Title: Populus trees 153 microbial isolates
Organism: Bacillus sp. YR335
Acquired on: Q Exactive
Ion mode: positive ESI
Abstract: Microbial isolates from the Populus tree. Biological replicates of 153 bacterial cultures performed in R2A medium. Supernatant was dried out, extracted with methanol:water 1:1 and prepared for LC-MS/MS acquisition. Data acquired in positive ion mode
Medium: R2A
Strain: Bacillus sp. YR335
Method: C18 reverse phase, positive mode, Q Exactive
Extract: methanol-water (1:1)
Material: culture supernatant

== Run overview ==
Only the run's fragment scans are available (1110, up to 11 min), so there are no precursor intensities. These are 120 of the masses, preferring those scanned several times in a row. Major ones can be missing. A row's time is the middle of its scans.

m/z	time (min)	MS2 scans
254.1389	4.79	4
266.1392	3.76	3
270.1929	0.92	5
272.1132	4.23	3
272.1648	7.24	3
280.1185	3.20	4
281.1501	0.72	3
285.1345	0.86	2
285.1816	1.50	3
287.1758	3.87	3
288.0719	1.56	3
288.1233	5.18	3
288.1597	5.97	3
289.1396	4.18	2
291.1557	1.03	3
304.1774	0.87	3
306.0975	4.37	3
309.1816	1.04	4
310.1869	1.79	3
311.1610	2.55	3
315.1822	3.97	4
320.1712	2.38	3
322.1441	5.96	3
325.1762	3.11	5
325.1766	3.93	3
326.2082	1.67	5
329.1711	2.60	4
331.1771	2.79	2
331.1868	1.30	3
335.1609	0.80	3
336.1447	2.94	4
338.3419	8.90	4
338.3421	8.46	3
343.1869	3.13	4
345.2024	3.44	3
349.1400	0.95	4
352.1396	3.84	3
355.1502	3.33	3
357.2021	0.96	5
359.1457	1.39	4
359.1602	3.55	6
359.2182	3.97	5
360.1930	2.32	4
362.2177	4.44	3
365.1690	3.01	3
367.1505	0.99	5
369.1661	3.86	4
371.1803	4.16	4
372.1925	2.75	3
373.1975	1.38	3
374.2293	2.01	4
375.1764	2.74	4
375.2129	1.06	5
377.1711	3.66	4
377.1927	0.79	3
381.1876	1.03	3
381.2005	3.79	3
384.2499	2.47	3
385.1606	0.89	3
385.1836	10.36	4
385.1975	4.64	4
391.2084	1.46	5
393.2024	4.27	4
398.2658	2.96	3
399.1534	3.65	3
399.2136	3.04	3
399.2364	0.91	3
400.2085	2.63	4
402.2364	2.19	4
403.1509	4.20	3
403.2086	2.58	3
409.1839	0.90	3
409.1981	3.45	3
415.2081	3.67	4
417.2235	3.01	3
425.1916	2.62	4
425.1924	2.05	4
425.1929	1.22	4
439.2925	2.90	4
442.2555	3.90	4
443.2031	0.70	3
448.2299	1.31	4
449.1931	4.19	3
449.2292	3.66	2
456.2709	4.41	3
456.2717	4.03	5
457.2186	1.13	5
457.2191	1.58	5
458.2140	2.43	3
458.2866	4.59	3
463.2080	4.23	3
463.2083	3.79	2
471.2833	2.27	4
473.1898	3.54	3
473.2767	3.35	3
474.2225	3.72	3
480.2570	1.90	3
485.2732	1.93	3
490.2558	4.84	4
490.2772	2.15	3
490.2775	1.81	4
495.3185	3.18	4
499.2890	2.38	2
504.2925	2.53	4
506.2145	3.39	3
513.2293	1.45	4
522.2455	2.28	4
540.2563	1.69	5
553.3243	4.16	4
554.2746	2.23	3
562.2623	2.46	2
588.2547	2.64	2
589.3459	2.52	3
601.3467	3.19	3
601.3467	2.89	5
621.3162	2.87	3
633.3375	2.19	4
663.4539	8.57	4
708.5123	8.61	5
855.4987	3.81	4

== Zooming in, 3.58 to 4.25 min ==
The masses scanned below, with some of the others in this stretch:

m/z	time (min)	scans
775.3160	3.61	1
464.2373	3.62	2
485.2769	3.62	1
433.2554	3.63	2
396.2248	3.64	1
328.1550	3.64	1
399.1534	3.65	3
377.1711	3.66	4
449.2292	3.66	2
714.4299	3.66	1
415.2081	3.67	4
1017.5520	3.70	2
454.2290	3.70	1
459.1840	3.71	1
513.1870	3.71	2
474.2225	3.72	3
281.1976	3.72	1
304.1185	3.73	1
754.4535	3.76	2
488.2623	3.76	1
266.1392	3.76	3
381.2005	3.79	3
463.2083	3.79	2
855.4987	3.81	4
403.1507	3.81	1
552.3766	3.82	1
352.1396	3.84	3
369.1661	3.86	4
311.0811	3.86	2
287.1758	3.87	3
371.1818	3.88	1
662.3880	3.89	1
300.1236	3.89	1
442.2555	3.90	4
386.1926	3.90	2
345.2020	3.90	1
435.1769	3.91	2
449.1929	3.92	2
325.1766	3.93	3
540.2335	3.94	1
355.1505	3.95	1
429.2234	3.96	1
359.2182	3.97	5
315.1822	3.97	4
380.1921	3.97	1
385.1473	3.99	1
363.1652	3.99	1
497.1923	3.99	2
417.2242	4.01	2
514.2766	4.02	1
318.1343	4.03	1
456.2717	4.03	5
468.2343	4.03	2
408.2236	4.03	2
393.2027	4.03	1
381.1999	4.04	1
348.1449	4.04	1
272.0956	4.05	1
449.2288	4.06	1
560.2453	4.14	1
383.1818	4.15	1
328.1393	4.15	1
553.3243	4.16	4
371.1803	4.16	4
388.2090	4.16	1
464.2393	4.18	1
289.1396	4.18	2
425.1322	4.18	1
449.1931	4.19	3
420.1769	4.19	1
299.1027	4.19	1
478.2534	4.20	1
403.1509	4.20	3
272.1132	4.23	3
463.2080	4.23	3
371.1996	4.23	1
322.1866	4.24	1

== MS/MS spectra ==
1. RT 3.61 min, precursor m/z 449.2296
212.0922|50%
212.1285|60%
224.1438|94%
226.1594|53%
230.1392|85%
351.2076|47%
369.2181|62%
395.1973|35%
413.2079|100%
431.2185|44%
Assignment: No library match. Formula candidates: C23H33N2O7+ 0.38. Precursor loses H2O to 431.2185, 2 H2O to 413.2079, 3 H2O to 395.1973.

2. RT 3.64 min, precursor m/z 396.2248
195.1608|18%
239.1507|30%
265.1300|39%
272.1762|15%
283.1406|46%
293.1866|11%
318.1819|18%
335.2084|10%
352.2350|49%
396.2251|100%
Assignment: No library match. Formula: undetermined. Precursor loses CO2 to 352.2350.

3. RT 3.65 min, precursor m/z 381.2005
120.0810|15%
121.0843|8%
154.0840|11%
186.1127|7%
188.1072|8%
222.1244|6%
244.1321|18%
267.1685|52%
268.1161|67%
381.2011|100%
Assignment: Ion C17H30N2NaO6+, likely [M+Na]+ of C17H30N2O6; structure open. This ion alone may not settle the call. Estimated probability 0.76.
Assigned peaks:
- 154.0840 C6H13NNaO2+
- 186.1127 C9H16NO3+
- 188.1072 C12H14NO+
- 267.1685 C12H24N2NaO3+
- 268.1161 C11H19NNaO5+
- 381.2011 C17H30N2NaO6+ (precursor)

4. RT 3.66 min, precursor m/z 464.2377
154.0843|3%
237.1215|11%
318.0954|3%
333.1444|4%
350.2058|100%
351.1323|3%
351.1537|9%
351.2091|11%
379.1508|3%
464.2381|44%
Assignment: Ion C21H35N3NaO7+, likely [M+Na]+ of C21H35N3O7; structure open. This scan alone may not settle the call. Estimated probability 0.84.
Assigned peaks:
- 237.1215 C10H18N2NaO3+
- 350.2058 C16H29N3NaO4+
- 351.1537 C15H24N2NaO6+
- 464.2381 C21H35N3NaO7+ (precursor)

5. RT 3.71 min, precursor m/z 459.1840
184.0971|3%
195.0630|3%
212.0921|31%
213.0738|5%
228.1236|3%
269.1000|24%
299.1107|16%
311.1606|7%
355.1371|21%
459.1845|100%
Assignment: Ion C19H32NaO11+, likely [M+Na]+ of C19H32O11; structure open. Estimated probability 0.92. Class: Carboxylic acids and derivatives. This scan alone may not settle the call.
Assigned peaks:
- 195.0630 C8H12NaO4+
- 213.0738 C8H14NaO5+
- 269.1000 C11H18NaO6+
- 299.1107 C12H20NaO7+
- 355.1371 C15H24NaO8+
- 459.1845 C19H32NaO11+ (precursor)
Structure candidates for C19H32O11 [M+Na]+, most likely first:
- CC(O)CC(=O)OC(C)CC(=O)OC(C)CC(=O)OC(C)CC(=O)OCC(O)CO (35%)
- not listed (65%)

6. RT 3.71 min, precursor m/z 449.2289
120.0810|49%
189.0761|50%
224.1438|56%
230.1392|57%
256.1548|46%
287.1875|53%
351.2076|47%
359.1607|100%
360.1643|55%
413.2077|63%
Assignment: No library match. Formula candidates: C23H33N2O7+ 0.85. The first would be C23H32N2O7 as [M+H]+. If C23H33N2O7+: assigned ions: 413.2077 C23H29N2O5+, 359.1607 C19H23N2O5+, 351.2076 C22H27N2O2+, 256.1548 C13H22NO4+, 230.1392 C11H20NO4+, 224.1438 C16H18N+, 189.0761 C8H13O5+. Precursor loses 2 H2O to 413.2077.

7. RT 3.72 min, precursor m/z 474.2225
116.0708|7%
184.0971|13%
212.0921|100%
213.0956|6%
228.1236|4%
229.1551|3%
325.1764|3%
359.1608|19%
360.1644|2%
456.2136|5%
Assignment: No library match. Formula candidates: C24H32N3O7+ 0.17. Fragments with one fitting formula: 116.0708 C5H10NO2+.

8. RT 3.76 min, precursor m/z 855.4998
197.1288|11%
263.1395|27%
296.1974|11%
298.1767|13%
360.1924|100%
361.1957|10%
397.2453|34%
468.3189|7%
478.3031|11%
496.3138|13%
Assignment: Tentatively CC(C)C(NC(=O)C(NC(=O)C1CCCN1C(=O)C(N)C(C)O)C(C)C)C(=O)NC(C(=O)N1CCCC1C(=O)N1CCCC1C(=O)NC(Cc1ccccc1)C(=O)O)C(C)C or a related isomer (C43H66N8O10, [M+H]+). Estimated probability 0.63. Class: Polypeptides.
Assigned peaks:
- 197.1288 C10H17N2O2+
- 263.1395 C14H19N2O3+
- 296.1974 C15H26N3O3+

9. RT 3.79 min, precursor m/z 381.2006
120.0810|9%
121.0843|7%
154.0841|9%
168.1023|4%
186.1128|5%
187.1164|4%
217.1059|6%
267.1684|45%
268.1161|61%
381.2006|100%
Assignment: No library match. Formula: undetermined. Fragments with one fitting formula: 168.1023 C9H14NO2+.

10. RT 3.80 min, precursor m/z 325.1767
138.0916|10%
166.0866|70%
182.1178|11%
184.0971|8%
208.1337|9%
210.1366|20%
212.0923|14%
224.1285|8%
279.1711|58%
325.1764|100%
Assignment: Best ion formula, uncertain: C16H25N2O5+. This scan alone may not settle the call. Estimated probability 0.78.
Assigned peaks:
- 138.0916 C8H12NO+
- 166.0866 C9H12NO2+
- 182.1178 C10H16NO2+
- 184.0971 C9H14NO3+
- 208.1337 C12H18NO2+
- 210.1366 C11H18N2O2+•
- 212.0923 C10H14NO4+
- 224.1285 C12H18NO3+
- 279.1711 C15H23N2O3+ loss of CH2O2
- 325.1764 C16H25N2O5+ (precursor)

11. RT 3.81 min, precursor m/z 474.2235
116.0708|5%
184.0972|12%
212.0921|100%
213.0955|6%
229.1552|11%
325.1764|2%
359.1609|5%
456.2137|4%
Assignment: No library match. Formula candidates: C24H32N3O7+ 0.73. The first would be C24H31N3O7 as [M+H]+. If C24H32N3O7+: fragment formulas: 456.2137 C24H30N3O6+, 359.1609 C19H23N2O5+, 229.1552 C11H21N2O3+, 212.0921 C10H14NO4+, 184.0972 C9H14NO3+, 116.0708 C5H10NO2+.

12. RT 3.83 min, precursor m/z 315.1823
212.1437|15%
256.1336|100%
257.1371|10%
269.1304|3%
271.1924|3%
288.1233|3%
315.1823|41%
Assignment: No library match. Formula candidates: C17H23N4O2+ 0.85. The first would be C17H22N4O2 as [M+H]+. If C17H23N4O2+: assigned ions: 256.1336 C16H18NO2+, 212.1437 C15H18N+.

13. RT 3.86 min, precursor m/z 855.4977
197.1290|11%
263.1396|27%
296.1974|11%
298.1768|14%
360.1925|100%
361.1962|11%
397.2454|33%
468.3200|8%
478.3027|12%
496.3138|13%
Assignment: Tentatively CC(C)C(NC(=O)C(NC(=O)C1CCCN1C(=O)C(N)C(C)O)C(C)C)C(=O)NC(C(=O)N1CCCC1C(=O)N1CCCC1C(=O)NC(Cc1ccccc1)C(=O)O)C(C)C or a related isomer (C43H66N8O10, [M+H]+). Estimated probability 0.62. Class: Polypeptides.
Assigned peaks:
- 197.1290 C10H17N2O2+
- 263.1396 C14H19N2O3+
- 296.1974 C15H26N3O3+

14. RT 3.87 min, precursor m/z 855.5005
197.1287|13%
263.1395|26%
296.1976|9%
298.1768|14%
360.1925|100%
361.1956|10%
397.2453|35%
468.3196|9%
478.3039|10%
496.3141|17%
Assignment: Tentatively CC(C)C(NC(=O)C(NC(=O)C1CCCN1C(=O)C(N)C(C)O)C(C)C)C(=O)NC(C(=O)N1CCCC1C(=O)N1CCCC1C(=O)NC(Cc1ccccc1)C(=O)O)C(C)C or a related isomer (C43H66N8O10, [M+H]+). Estimated probability 0.62. Class: Polypeptides.
Assigned peaks:
- 197.1287 C10H17N2O2+
- 263.1395 C14H19N2O3+
- 296.1976 C15H26N3O3+
- 468.3196 C23H42N5O5+
- 478.3039 C24H40N5O5+
- 496.3141 C24H42N5O6+

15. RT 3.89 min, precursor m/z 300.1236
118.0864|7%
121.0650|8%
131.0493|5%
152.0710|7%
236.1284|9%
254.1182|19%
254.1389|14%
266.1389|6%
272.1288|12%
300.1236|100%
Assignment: Best ion formula, uncertain: C17H18NO4+. Estimated probability 0.83.
Assigned peaks:
- 118.0864 C5H12NO2+
- 121.0650 C8H9O+
- 131.0493 C9H7O+
- 152.0710 C8H10NO2+
- 254.1182 C16H16NO2+ loss of CH2O2
- 272.1288 C16H18NO3+ loss of CO
- 300.1236 C17H18NO4+ (precursor)

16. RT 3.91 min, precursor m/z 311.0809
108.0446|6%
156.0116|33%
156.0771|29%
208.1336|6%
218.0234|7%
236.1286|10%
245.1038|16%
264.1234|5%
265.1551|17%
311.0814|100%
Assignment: Tentatively Sulfadimethoxine, COc1cc(NS(=O)(=O)c2ccc(N)cc2)nc(OC)n1 (C12H14N4O4S, [M+H]+). Estimated probability 0.56. Class: Benzene and substituted derivatives.
Assigned peaks:
- 108.0446 C6H6NO+
- 156.0116 C6H6NO2S+
- 156.0771 C6H10N3O2+
- 218.0234 C6H8N3O4S+ loss of C6H7N
- 245.1038 C12H13N4O2+ loss of H2O2S
- 311.0814 C12H15N4O4S+ (precursor)
Structure candidates for C12H14N4O4S [M+H]+, most likely first:
- Sulfadimethoxine, COc1cc(NS(=O)(=O)c2ccc(N)cc2)nc(OC)n1 (56%)
- Sulfadoxine, COc1ncnc(NS(=O)(=O)c2ccc(N)cc2)c1OC (15%)
- sulphamoprine, COc1cc(OC)nc(NS(=O)(=O)c2ccc(N)cc2)n1 (9%)
- COc1cc(NS(=O)(=O)c2ccc(N)cc2)nc(CO)n1 (in silico) (4%)
- not listed (16%)

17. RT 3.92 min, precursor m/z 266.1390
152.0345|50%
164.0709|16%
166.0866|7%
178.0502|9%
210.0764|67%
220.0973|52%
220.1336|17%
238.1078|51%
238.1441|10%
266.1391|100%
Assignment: Ion formula C14H20NO4+; adduct and structure open. This scan alone may not settle the call. Estimated probability 0.91.
Assigned peaks:
- 152.0345 C7H6NO3+
- 164.0709 C9H10NO2+
- 166.0866 C9H12NO2+
- 178.0502 C9H8NO3+ loss of C5H12O
- 210.0764 C10H12NO4+ loss of C4H8
- 220.0973 C12H14NO3+ loss of C2H6O
- 220.1336 C13H18NO2+ loss of CH2O2
- 238.1078 C12H16NO4+ loss of C2H4
- 238.1441 C13H20NO3+ loss of CO
- 266.1391 C14H20NO4+ (precursor)

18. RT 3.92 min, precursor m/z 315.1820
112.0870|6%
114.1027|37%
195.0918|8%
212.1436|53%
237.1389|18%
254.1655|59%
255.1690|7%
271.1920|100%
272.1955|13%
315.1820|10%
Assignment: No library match. Formula candidates: C17H23N4O2+ 0.83. The first would be C17H22N4O2 as [M+H]+. If C17H23N4O2+: peaks explained: 271.1920 C16H23N4+, 254.1655 C16H20N3+, 237.1389 C16H17N2+, 212.1436 C15H18N+, 195.0918 C13H11N2+, 114.1027 C5H12N3+, 112.0870 C5H10N3+. Precursor loses CO2 to 271.1920.

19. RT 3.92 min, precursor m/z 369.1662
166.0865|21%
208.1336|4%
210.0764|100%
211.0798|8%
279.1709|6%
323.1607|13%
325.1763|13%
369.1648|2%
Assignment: Ion C17H25N2O7+, likely [M+H]+ of C17H24N2O7; structure open. Estimated probability 0.89. Class: Carboxylic acids and derivatives.
Assigned peaks:
- 166.0865 C9H12NO2+
- 210.0764 C10H12NO4+
- 279.1709 C15H23N2O3+ loss of C2H2O4
- 323.1607 C16H23N2O5+ loss of CH2O2
- 325.1763 C16H25N2O5+ loss of CO2
- 369.1648 C17H25N2O7+ (precursor)

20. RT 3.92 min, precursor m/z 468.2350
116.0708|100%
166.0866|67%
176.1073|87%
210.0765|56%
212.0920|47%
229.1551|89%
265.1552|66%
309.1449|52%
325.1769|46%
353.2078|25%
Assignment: Best ion formula, uncertain: C22H34N3O8+. Estimated probability 0.54.
Assigned peaks:
- 116.0708 C5H10NO2+
- 166.0866 C9H12NO2+
- 176.1073 C11H14NO+
- 210.0765 C10H12NO4+
- 212.0920 C10H14NO4+
- 229.1551 C11H21N2O3+
- 265.1552 C14H21N2O3+
- 309.1449 C15H21N2O5+
- 325.1769 C16H25N2O5+
- 353.2078 C18H29N2O5+

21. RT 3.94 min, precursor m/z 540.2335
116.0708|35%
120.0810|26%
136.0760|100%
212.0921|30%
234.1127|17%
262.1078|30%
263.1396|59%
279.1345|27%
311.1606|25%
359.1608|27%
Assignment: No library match. Formula candidates: C28H34N3O8+ 0.10. Fragments with one fitting formula: 136.0760 C8H10NO+, 116.0708 C5H10NO2+.

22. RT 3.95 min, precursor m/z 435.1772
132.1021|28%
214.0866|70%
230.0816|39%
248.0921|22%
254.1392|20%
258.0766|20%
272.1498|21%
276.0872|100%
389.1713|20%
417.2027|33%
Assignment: Ion C21H27N2O8+, likely [M+H]+ of C21H26N2O8; structure open. Estimated probability 0.86. Class: Carboxylic acids and derivatives.
Assigned peaks:
- 132.1021 C6H14NO2+
- 214.0866 C13H12NO2+
- 230.0816 C13H12NO3+
- 248.0921 C13H14NO4+
- 254.1392 C13H20NO4+
- 258.0766 C14H12NO4+
- 272.1498 C13H22NO5+
- 276.0872 C14H14NO5+
- 389.1713 C20H25N2O6+ loss of CH2O2

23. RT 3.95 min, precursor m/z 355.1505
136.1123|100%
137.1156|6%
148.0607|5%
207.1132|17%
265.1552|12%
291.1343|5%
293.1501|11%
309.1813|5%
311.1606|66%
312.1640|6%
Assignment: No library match. Formula candidates: C16H23N2O7+ 0.33. Precursor loses CO2 to 311.1606. Fragments with one fitting formula: 136.1123 C9H14N+.

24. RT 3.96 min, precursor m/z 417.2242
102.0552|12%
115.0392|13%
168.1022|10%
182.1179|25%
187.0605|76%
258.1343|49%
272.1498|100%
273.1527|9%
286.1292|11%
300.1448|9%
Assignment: Ion C19H33N2O8+, likely [M+H]+ of C19H32N2O8; structure open. Estimated probability 0.88.
Assigned peaks:
- 102.0552 C4H8NO2+
- 115.0392 C5H7O3+
- 168.1022 C9H14NO2+
- 182.1179 C10H16NO2+
- 187.0605 C8H11O5+
- 258.1343 C12H20NO5+
- 272.1498 C13H22NO5+
- 286.1292 C13H20NO6+
- 300.1448 C14H22NO6+

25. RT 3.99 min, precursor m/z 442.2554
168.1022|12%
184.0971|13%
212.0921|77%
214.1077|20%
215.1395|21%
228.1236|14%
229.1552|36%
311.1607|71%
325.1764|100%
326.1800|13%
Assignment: Ion C21H36N3O7+, likely [M+H]+ of C21H35N3O7; structure open. Estimated probability 0.88.
Assigned peaks:
- 168.1022 C9H14NO2+
- 184.0971 C9H14NO3+
- 212.0921 C10H14NO4+
- 214.1077 C10H16NO4+
- 215.1395 C10H19N2O3+
- 228.1236 C11H18NO4+
- 229.1552 C11H21N2O3+
- 311.1607 C15H23N2O5+
- 325.1764 C16H25N2O5+

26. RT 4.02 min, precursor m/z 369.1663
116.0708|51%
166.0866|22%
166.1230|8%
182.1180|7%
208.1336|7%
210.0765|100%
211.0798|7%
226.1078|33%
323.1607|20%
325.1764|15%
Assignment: Ion C17H25N2O7+, likely [M+H]+ of C17H24N2O7; structure open. Estimated probability 0.91. Class: Carboxylic acids and derivatives.
Assigned peaks:
- 116.0708 C5H10NO2+
- 166.0866 C9H12NO2+
- 166.1230 C10H16NO+
- 182.1180 C10H16NO2+
- 208.1336 C12H18NO2+
- 210.0765 C10H12NO4+
- 226.1078 C11H16NO4+
- 323.1607 C16H23N2O5+ loss of CH2O2
- 325.1764 C16H25N2O5+ loss of CO2

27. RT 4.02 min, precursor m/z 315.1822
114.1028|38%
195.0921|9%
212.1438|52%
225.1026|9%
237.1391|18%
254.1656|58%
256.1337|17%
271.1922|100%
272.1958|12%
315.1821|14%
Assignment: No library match. Formula candidates: C17H23N4O2+ 0.29. Precursor loses CO2 to 271.1922. Fragments with one fitting formula: 114.1028 C5H12N3+.

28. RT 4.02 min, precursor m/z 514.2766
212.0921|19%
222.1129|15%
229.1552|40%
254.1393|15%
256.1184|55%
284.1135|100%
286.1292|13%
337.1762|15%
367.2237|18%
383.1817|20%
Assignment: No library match. Formula candidates: C25H44N3O4S2+ 0.52. The first would be C25H43N3O4S2 as [M+H]+. If C25H44N3O4S2+: fragments: 383.1817 C19H31N2O2S2+, 367.2237 C20H35N2S2+, 337.1762 C18H29N2S2+, 286.1292 C14H24NOS2+, 284.1135 C14H22NOS2+, 256.1184 C13H22NS2+, 254.1393 C13H20NO4+, 229.1552 C11H21N2O3+, 222.1129 C12H16NO3+, 212.0921 C10H14NO4+.

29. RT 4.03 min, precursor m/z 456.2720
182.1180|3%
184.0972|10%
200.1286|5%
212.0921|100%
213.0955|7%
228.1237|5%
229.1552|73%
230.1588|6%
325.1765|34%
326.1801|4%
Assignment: Ion C22H38N3O7+, likely [M+H]+ of C22H37N3O7; structure open. Estimated probability 0.91.
Assigned peaks:
- 184.0972 C9H14NO3+
- 200.1286 C10H18NO3+
- 212.0921 C10H14NO4+
- 228.1237 C11H18NO4+
- 229.1552 C11H21N2O3+
- 325.1765 C16H25N2O5+

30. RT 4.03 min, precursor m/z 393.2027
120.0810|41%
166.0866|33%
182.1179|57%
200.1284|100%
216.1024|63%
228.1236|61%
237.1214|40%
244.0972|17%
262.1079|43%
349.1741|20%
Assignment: Ion C20H29N2O6+, likely [M+H]+ of C20H28N2O6; structure open. Estimated probability 0.99. Class: Carboxylic acids and derivatives.
Assigned peaks:
- 166.0866 C9H12NO2+
- 182.1179 C10H16NO2+
- 200.1284 C10H18NO3+
- 216.1024 C13H14NO2+
- 228.1236 C11H18NO4+
- 244.0972 C14H14NO3+
- 262.1079 C14H16NO4+

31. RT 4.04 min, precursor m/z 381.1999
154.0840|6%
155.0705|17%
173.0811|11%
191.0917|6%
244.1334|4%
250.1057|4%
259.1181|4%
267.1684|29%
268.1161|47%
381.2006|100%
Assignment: Ion C17H30N2NaO6+, likely [M+Na]+ of C17H30N2O6; structure open. Estimated probability 0.89. Class: Carboxylic acids and derivatives.
Assigned peaks:
- 154.0840 C6H13NNaO2+
- 155.0705 C8H11O3+
- 173.0811 C8H13O4+
- 191.0917 C8H15O5+
- 244.1334 C15H18NO2+
- 250.1057 C11H17NNaO4+
- 259.1181 C12H19O6+
- 267.1684 C12H24N2NaO3+
- 268.1161 C11H19NNaO5+
- 381.2006 C17H30N2NaO6+ (precursor)

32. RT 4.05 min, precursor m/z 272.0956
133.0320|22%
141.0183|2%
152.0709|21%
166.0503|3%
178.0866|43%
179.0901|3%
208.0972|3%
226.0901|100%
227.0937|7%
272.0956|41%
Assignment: Ion C12H18NO4S+, likely [M+H]+ of C12H17NO4S; structure open. Estimated probability 0.81. Class: Carboxylic acids and derivatives.
Assigned peaks:
- 133.0320 C5H9O2S+
- 152.0709 C8H10NO2+
- 178.0866 C10H12NO2+ loss of C2H6O2S
- 226.0901 C11H16NO2S+ loss of CH2O2
- 272.0956 C12H18NO4S+ (precursor)

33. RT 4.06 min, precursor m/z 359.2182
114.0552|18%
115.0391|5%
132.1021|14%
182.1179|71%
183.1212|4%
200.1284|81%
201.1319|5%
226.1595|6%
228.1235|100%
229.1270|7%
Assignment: Elutes with scan 31, and together they fit one molecule, C17H30N2O6, as [M+Na]+ there and [M+H]+ here. The ion is then C17H31N2O6+.
Assigned peaks:
- 114.0552 C5H8NO2+
- 115.0391 C5H7O3+
- 132.1021 C6H14NO2+
- 182.1179 C10H16NO2+
- 200.1284 C10H18NO3+
- 226.1595 C16H20N+
- 228.1235 C11H18NO4+

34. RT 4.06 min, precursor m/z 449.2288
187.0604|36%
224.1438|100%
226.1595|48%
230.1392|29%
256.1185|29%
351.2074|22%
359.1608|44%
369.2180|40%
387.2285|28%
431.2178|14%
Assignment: Ion C23H33N2O7+, likely [M+H]+ of C23H32N2O7; structure open. This scan alone may not settle the call. Estimated probability 0.82.
Assigned peaks:
- 187.0604 C8H11O5+
- 224.1438 C16H18N+
- 226.1595 C16H20N+
- 230.1392 C11H20NO4+
- 256.1185 C12H18NO5+
- 351.2074 C22H27N2O2+
- 359.1608 C19H23N2O5+ loss of C4H10O2
- 369.2180 C22H29N2O3+ loss of CH4O4
- 387.2285 C22H31N2O4+ loss of CH2O3
- 431.2178 C23H31N2O6+ loss of H2O

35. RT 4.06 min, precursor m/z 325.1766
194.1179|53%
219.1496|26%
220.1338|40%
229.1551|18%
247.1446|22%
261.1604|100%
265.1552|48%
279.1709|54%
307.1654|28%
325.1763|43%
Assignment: Ion formula C16H25N2O5+; adduct and structure open. Estimated probability 0.96.
Assigned peaks:
- 194.1179 C11H16NO2+
- 219.1496 C13H19N2O+
- 220.1338 C13H18NO2+
- 229.1551 C11H21N2O3+ loss of C5H4O2
- 247.1446 C14H19N2O2+ loss of C2H6O3
- 261.1604 C15H21N2O2+ loss of CH2O2 + H2O
- 265.1552 C14H21N2O3+ loss of C2H4O2
- 279.1709 C15H23N2O3+ loss of CH2O2
- 307.1654 C16H23N2O4+ loss of H2O
- 325.1763 C16H25N2O5+ (precursor)

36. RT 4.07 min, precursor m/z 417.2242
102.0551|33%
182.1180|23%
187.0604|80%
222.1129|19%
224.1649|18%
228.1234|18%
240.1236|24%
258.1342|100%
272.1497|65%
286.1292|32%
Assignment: Ion C19H33N2O8+, likely [M+H]+ of C19H32N2O8; structure open. Estimated probability 0.86.
Assigned peaks:
- 102.0551 C4H8NO2+
- 182.1180 C10H16NO2+
- 187.0604 C8H11O5+
- 222.1129 C12H16NO3+
- 224.1649 C13H22NO2+
- 228.1234 C11H18NO4+
- 240.1236 C12H18NO4+
- 258.1342 C12H20NO5+
- 272.1497 C13H22NO5+
- 286.1292 C13H20NO6+

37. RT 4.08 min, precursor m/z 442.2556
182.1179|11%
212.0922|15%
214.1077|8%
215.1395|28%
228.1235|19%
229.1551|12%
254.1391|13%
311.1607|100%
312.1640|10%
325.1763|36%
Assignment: Ion C21H36N3O7+, likely [M+H]+ of C21H35N3O7; structure open. Estimated probability 0.97. Class: Carboxylic acids and derivatives.
Assigned peaks:
- 182.1179 C10H16NO2+
- 212.0922 C10H14NO4+
- 214.1077 C10H16NO4+
- 215.1395 C10H19N2O3+
- 228.1235 C11H18NO4+
- 229.1551 C11H21N2O3+
- 254.1391 C13H20NO4+
- 311.1607 C15H23N2O5+
- 325.1763 C16H25N2O5+

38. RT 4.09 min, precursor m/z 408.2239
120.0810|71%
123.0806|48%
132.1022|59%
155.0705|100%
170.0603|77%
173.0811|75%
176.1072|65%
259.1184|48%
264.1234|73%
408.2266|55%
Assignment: Best ion formula, uncertain: C18H34NO9+. This scan alone may not settle the call. Estimated probability 0.74.
Assigned peaks:
- 123.0806 C8H11O+
- 155.0705 C8H11O3+
- 170.0603 C11H8NO+
- 173.0811 C8H13O4+
- 176.1072 C11H14NO+
- 259.1184 C12H19O6+
- 408.2266 C18H34NO9+ (precursor)

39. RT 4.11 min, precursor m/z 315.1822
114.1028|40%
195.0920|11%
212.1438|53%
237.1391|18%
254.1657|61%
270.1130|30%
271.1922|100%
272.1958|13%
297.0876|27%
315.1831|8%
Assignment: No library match. Formula candidates: C17H23N4O2+ 0.21. Precursor loses CO2 to 271.1922. Fragments with one fitting formula: 114.1028 C5H12N3+.

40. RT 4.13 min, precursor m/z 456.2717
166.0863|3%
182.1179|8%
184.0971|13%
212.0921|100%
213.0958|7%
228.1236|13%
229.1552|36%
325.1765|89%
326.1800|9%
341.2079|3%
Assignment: Ion C22H38N3O7+, likely [M+H]+ of C22H37N3O7; structure open. Estimated probability 0.88. Class: Carboxylic acids and derivatives.
Assigned peaks:
- 182.1179 C10H16NO2+
- 184.0971 C9H14NO3+
- 212.0921 C10H14NO4+
- 228.1236 C11H18NO4+
- 229.1552 C11H21N2O3+
- 325.1765 C16H25N2O5+

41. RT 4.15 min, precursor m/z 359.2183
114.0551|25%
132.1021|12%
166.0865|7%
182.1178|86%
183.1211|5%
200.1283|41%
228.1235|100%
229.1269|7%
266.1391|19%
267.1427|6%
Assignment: Comes out with scan 31, and together they fit one molecule, C17H30N2O6, as [M+Na]+ there and [M+H]+ here. So this ion is probably C17H31N2O6+.
Assigned peaks:
- 114.0551 C5H8NO2+
- 132.1021 C6H14NO2+
- 166.0865 C9H12NO2+
- 182.1178 C10H16NO2+
- 200.1283 C10H18NO3+
- 228.1235 C11H18NO4+
- 266.1391 C14H20NO4+

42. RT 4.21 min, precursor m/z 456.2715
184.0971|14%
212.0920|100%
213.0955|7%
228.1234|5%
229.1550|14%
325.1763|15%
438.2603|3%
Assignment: Ion C22H38N3O7+, likely [M+H]+ of C22H37N3O7; structure open. Estimated probability 0.93.
Assigned peaks:
- 184.0971 C9H14NO3+
- 212.0920 C10H14NO4+
- 228.1234 C11H18NO4+
- 229.1550 C11H21N2O3+
- 325.1763 C16H25N2O5+

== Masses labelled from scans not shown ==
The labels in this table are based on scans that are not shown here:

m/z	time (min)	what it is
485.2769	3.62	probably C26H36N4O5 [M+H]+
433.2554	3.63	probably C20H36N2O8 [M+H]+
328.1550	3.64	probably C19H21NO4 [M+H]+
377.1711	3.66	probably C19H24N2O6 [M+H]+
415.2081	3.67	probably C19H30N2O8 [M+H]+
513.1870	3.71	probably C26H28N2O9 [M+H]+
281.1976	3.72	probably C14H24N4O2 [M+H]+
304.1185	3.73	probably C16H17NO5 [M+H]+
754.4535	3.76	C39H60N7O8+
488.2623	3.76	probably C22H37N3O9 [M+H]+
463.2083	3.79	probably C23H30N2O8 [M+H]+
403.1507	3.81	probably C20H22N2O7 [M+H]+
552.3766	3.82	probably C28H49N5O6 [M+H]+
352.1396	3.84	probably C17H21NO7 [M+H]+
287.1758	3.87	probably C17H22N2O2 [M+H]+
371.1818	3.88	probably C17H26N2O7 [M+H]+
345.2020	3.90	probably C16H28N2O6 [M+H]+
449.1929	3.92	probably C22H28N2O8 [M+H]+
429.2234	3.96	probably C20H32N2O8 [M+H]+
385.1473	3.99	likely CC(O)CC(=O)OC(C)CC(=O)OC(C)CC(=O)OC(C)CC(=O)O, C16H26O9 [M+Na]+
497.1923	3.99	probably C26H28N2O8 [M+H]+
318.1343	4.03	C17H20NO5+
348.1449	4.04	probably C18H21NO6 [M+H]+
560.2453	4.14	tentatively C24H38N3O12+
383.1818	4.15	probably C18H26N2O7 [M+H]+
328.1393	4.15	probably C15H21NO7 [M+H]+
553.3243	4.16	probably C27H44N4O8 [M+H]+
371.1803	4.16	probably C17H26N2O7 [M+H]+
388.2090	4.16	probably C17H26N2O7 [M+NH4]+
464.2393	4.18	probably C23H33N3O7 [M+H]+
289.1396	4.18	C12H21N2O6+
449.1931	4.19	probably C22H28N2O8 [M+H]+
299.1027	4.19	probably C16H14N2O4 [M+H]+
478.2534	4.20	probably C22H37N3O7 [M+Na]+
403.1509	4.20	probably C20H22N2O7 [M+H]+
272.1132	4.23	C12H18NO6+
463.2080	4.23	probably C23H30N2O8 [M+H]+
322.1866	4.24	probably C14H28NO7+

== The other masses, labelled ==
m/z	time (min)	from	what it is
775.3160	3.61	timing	probably [2M+Na]+ of the molecule that gives 377.1711 (C19H24N2O6)
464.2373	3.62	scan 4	probably C21H35N3O7 [M+Na]+
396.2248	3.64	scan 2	unassigned
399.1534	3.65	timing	probably [M+Na]+ of the molecule that gives 377.1711 (C19H24N2O6)
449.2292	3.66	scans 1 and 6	unassigned
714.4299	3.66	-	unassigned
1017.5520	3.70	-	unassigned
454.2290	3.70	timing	probably [M+NH4]+ of the molecule that gives 459.1840 (C19H32O11)
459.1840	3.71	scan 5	probably C19H32O11 [M+Na]+
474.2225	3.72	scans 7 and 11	unassigned
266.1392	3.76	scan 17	probably C14H20NO4+
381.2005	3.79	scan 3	probably C17H30N2O6 [M+Na]+
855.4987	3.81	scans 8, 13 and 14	tentatively CC(C)C(NC(=O)C(NC(=O)C1CCCN1C(=O)C(N)C(C)O)C(C)C)C(=O)NC(C(=O)N1CCCC1C(=O)N1CCCC1C(=O)NC(Cc1ccccc1)C(=O)O)C(C)C or an isomer, C43H66N8O10 [M+H]+
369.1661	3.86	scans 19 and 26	probably C17H24N2O7 [M+H]+
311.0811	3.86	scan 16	tentatively Sulfadimethoxine, C12H14N4O4S [M+H]+, often an added standard
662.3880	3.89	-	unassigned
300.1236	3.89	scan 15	tentatively C17H18NO4+
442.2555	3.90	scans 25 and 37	probably C21H35N3O7 [M+H]+
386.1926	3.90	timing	probably [M+NH4]+ of the molecule that gives 369.1661 (C17H24N2O7)
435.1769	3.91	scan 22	probably C21H26N2O8 [M+H]+
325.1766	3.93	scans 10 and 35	tentatively C16H25N2O5+
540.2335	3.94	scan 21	unassigned
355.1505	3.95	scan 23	unassigned
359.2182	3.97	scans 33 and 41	probably C17H30N2O6 [M+H]+
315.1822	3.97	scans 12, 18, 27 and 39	unassigned
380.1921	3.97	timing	probably [M+NH4]+ of the molecule that gives 385.1473 (C16H26O9)
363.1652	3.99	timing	probably [M+H]+ of the molecule that gives 385.1473 (C16H26O9)
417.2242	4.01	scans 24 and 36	probably C19H32N2O8 [M+H]+
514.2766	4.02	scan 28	unassigned
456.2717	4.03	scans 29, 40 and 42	probably C22H37N3O7 [M+H]+
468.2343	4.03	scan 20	tentatively C22H34N3O8+
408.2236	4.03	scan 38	tentatively C18H34NO9+
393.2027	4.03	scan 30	probably C20H28N2O6 [M+H]+
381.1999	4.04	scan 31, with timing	probably [M+Na]+ of the molecule that gives 359.2182 (C17H30N2O6)
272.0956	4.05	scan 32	probably C12H17NO4S [M+H]+
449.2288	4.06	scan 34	probably C23H32N2O7 [M+H]+
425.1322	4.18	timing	probably [M+Na]+ of the molecule that gives 403.1509 (C20H22N2O7)
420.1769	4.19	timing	probably [M+NH4]+ of the molecule that gives 403.1509 (C20H22N2O7)
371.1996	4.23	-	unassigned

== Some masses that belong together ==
- At 3.66 min, 3 masses probably come from one molecule, C19H24N2O6: 377.1711 [M+H]+, 399.1534 [M+Na]+ and 775.3160 [2M+Na]+.
- At 3.71 min, 2 masses probably come from one molecule, C19H32O11: 459.1840 [M+Na]+ and 454.2290 [M+NH4]+.
- At 3.86 min, 2 masses probably come from one molecule, C17H24N2O7: 369.1661 [M+H]+ and 386.1926 [M+NH4]+.
- At 3.97 min, 2 masses probably come from one molecule, C17H30N2O6: 359.2182 [M+H]+ and 381.1999 [M+Na]+.
- At 3.99 min, 3 masses probably come from one molecule, likely CC(O)CC(=O)OC(C)CC(=O)OC(C)CC(=O)OC(C)CC(=O)O (C16H26O9): 385.1473 [M+Na]+, 363.1652 [M+H]+ and 380.1921 [M+NH4]+.
- At 4.20 min, 3 masses probably come from one molecule, C20H22N2O7: 403.1509 [M+H]+, 425.1322 [M+Na]+ and 420.1769 [M+NH4]+.